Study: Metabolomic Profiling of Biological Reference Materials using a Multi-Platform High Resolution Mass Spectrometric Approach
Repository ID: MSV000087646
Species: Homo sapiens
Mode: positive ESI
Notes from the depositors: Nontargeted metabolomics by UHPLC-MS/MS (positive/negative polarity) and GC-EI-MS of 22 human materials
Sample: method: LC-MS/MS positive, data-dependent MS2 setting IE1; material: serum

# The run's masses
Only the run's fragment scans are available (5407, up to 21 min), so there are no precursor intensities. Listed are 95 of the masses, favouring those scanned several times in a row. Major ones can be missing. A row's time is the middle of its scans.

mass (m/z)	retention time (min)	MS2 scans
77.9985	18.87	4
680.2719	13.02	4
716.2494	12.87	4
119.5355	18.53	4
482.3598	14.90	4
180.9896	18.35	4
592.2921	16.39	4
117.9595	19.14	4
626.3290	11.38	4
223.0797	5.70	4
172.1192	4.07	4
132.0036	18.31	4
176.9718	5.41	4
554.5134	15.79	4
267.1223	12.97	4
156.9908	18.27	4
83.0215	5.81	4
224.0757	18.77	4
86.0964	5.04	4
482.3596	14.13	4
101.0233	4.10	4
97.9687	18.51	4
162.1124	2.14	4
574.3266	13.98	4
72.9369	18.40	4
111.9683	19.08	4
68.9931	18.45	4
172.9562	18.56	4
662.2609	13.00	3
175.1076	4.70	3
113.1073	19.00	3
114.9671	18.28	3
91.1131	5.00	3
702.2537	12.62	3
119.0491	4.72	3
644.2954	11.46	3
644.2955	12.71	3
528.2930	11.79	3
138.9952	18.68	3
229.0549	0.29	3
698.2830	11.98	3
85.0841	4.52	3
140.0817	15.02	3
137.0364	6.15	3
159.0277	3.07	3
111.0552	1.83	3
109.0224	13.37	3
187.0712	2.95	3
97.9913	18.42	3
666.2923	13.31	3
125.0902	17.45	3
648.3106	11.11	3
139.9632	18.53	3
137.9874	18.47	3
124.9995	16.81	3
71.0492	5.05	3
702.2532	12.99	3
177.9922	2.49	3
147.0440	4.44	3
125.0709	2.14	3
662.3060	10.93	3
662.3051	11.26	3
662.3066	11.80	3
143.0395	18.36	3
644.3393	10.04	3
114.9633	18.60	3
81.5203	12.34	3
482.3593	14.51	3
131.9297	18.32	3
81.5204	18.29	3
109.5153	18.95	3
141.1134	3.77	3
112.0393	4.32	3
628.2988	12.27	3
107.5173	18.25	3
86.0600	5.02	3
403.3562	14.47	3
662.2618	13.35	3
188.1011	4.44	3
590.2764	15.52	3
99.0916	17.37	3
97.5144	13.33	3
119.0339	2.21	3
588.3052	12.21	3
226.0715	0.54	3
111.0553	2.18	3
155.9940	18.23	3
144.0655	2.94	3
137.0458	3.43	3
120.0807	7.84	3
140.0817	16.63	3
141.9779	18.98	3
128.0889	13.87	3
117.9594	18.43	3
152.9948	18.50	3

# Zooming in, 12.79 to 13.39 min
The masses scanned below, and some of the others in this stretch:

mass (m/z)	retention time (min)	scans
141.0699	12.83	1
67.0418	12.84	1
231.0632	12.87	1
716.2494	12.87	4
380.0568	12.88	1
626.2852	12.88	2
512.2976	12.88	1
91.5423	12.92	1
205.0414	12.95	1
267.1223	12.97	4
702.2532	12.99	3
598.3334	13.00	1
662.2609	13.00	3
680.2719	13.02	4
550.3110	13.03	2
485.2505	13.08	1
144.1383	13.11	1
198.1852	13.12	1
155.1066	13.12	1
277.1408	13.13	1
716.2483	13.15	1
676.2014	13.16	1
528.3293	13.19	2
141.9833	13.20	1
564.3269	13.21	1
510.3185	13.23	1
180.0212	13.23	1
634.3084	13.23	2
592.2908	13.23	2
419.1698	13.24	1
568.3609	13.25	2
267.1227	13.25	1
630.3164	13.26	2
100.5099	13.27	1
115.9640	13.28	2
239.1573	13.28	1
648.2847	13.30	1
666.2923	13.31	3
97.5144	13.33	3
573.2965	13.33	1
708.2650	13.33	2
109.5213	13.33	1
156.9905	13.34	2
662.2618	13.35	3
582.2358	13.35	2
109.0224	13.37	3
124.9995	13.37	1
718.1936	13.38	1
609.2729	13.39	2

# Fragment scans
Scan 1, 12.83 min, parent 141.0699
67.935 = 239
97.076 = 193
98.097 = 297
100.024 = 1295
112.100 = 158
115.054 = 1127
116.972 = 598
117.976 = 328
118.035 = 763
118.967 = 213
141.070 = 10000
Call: Best ion formula, uncertain: C11H9+. Possibly formed in the source.

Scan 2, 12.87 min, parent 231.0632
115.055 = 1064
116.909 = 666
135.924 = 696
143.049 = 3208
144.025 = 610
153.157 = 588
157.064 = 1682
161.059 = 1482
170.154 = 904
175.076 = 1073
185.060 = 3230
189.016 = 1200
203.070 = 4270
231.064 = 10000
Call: Mass differences fit C3H6 to 189.016. Best ion formula, uncertain: C11H12NaO4+. Another ion of the same compound would help confirm this.

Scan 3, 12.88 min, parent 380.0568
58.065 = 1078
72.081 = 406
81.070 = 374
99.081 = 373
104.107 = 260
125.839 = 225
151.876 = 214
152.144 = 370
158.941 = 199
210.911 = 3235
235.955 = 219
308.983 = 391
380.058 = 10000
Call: Fragments with one fitting formula: 152.144 C10H18N+, 99.081 C6H11O+, 81.070 C6H9+, 72.081 C4H10N+, 58.065 C3H8N+. No confident formula. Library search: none.

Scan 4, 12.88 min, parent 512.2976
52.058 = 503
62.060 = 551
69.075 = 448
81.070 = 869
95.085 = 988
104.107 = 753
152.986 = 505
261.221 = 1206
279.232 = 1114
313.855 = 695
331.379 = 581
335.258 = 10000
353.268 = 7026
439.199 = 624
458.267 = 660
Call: Fragments: 353.268 C21H37O4+, 335.258 C21H35O3+, 279.232 C18H31O2+, 261.221 C18H29O+. Ion formula C23H47NO9P+; adduct and structure open. Likely class: Glycerophospholipids.

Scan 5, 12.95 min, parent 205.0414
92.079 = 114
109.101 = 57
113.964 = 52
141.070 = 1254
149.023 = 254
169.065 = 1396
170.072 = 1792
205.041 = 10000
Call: Peaks explained: 169.065 C12H9O+, 141.070 C11H9+. Ion formula C12H10ClO+; adduct and structure open.

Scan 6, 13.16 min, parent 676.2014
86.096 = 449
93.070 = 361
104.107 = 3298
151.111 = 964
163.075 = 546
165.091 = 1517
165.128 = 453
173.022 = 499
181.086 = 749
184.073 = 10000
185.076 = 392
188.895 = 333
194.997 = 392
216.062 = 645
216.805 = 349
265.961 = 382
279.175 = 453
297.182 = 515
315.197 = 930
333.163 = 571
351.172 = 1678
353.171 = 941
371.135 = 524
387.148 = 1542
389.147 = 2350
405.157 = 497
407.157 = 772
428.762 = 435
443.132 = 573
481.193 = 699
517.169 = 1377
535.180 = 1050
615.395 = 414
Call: Fragments with one fitting formula: 165.091 C10H13O2+, 151.111 C10H15O+, 104.107 C5H14NO+. No confident formula. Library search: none.

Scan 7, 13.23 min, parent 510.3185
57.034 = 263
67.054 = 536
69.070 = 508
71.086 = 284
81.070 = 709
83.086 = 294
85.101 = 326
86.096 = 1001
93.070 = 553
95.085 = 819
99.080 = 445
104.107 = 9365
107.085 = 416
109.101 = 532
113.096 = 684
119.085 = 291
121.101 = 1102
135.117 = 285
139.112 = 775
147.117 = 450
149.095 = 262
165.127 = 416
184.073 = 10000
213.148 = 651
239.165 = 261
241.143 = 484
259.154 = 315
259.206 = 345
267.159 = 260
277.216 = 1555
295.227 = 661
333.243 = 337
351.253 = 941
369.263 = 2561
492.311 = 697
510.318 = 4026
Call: Assigned ions: 184.073 C5H15NO4P+, 104.107 C5H14NO+. Best ion formula, uncertain: C24H49NO8P+.

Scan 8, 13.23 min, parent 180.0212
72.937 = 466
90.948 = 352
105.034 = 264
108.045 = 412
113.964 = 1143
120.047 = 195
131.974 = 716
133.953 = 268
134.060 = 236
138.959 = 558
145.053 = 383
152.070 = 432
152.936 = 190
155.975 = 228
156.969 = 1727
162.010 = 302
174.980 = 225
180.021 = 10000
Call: Reads as inorganic or metal-containing ion.

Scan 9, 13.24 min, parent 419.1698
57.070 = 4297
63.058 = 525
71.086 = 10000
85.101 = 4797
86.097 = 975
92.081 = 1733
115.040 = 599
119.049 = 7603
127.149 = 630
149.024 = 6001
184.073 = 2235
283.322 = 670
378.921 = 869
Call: Ion C22H27O8+, likely [M+H]+ of C22H26O8; structure open. Another ion of the same compound would help confirm this.

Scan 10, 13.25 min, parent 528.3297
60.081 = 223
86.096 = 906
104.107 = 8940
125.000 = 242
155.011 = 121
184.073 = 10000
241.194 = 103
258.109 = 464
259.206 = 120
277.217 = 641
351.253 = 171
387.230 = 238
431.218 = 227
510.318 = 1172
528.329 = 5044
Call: Peaks explained: 510.318 C24H49NO8P+, 184.073 C5H15NO4P+, 104.107 C5H14NO+. A weak lead: LPC 16:0;O2, C24H50NO9P, [M+H]+.

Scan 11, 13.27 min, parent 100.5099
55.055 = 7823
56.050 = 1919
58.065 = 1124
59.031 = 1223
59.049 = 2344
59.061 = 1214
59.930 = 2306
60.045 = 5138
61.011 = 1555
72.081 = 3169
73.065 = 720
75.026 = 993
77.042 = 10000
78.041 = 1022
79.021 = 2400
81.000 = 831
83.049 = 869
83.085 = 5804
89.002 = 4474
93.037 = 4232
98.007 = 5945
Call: No confident formula. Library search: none.

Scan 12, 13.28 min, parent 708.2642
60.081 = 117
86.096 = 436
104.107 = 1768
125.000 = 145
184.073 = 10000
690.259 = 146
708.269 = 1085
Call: Fragments with one fitting formula: 104.107 C5H14NO+. Ranked ion formulas (unconfirmed): C37H42NO13+, score 0.42. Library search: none.

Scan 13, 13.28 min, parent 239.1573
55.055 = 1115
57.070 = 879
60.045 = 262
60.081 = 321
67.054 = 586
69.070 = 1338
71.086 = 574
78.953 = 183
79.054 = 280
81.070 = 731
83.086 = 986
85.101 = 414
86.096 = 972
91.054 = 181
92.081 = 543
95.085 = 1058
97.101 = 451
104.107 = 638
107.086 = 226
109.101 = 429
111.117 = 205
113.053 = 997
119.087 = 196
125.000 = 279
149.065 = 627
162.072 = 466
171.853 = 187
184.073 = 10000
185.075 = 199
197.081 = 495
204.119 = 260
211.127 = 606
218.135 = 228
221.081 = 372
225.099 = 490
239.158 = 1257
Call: Fragments with one fitting formula: 95.085 C7H11+, 86.096 C5H12N+, 83.086 C6H11+, 69.070 C5H9+, 55.055 C4H7+. No confident formula. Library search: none.

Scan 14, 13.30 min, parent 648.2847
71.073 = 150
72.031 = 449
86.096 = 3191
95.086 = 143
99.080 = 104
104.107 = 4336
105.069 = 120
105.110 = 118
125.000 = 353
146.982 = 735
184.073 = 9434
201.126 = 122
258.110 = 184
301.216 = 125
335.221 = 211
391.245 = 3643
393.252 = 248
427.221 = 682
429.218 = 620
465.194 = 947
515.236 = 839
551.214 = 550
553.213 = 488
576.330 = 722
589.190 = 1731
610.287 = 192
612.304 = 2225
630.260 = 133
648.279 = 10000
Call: Fragments with one fitting formula: 104.107 C5H14NO+, 86.096 C5H12N+. No confident formula. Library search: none.

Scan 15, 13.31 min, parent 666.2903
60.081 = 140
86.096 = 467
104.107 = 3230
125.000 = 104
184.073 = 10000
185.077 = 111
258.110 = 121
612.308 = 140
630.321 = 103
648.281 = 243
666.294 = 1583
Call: Ranked ion formulas (unconfirmed): C36H44NO11+, score 0.82. If C36H44NO11+: assigned ions: 104.107 C5H14NO+, 86.096 C5H12N+. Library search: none.

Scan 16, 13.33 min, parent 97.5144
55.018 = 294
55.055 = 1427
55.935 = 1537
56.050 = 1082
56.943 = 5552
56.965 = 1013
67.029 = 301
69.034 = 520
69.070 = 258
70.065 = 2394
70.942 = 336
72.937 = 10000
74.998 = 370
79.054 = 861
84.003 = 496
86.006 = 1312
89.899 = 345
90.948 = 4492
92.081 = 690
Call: No confident formula. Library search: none.

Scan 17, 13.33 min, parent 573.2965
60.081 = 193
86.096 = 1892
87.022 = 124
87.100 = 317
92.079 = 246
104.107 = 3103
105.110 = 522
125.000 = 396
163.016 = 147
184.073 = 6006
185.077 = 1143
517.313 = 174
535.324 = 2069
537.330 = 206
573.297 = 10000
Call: Fragments with one fitting formula: 104.107 C5H14NO+, 86.096 C5H12N+. No confident formula. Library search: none.

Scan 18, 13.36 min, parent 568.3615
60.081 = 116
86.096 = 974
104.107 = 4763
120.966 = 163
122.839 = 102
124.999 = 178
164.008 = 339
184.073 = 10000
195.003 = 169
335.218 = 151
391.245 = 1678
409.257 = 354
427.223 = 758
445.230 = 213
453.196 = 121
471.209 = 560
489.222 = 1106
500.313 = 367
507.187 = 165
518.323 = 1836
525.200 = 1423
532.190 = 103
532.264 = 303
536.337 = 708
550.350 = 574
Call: Assigned product ions: 518.323 C26H49NO7P+, 184.073 C5H15NO4P+, 104.107 C5H14NO+. Ion C27H55NO9P+, likely [M+H]+ of C27H54NO9P; structure open. Likely class: Glycerophospholipids.
Chance of each structure for C27H54NO9P [M+H]+: 0.14 COC(=O)CCCCCCCCCCCCCCCCC(=O)OCC(O)COP(=O)([O-])OCC[N+](C)(C)C (in silico); 0.86 something else

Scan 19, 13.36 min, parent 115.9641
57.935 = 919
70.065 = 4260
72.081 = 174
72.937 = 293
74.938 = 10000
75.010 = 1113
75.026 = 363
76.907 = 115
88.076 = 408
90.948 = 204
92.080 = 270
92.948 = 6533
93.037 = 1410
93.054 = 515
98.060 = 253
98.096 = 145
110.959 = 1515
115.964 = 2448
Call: Reads as inorganic or metal-containing ion.

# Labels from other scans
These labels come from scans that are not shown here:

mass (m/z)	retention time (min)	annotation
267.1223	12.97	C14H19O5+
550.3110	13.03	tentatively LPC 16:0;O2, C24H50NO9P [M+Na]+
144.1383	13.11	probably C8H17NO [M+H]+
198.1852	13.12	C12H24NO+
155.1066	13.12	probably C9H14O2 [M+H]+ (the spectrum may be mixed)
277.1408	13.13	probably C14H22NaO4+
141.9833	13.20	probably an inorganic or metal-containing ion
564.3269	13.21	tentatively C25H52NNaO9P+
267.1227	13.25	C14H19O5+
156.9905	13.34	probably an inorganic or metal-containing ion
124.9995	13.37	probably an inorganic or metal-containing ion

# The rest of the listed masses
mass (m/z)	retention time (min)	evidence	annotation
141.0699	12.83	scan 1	tentatively C11H9+
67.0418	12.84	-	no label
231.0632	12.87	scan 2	tentatively C11H12NaO4+
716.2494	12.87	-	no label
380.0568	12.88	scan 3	no label
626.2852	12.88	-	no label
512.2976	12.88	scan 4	C23H47NO9P+
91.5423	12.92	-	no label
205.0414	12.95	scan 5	C12H10ClO+
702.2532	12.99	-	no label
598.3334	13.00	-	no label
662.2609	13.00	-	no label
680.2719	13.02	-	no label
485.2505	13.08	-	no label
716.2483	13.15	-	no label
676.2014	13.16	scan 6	no label
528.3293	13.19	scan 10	tentatively LPC 16:0;O2, C24H50NO9P [M+H]+
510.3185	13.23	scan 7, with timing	probably [M+H-H2O]+ of the molecule that gives 528.3293 (tentatively LPC 16:0;O2)
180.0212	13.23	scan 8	probably an inorganic or metal-containing ion
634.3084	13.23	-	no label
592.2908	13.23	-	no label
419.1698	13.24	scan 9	probably C22H26O8 [M+H]+
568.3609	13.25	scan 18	probably C27H54NO9P [M+H]+
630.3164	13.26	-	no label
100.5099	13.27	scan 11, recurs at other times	no label (perhaps background, or a peak's tail)
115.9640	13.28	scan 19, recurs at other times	probably an inorganic or metal-containing ion (perhaps background, or a peak's tail)
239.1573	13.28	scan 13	no label
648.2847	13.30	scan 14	no label
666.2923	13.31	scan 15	no label
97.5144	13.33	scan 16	no label
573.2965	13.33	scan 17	no label
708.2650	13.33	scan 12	no label
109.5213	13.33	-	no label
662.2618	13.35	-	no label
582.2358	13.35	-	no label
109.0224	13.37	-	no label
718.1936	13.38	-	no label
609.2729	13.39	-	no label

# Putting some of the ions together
- At 13.19 min, 2 masses probably come from one molecule, tentatively LPC 16:0;O2 (C24H50NO9P): 528.3293 [M+H]+ and 510.3185 [M+H-H2O]+.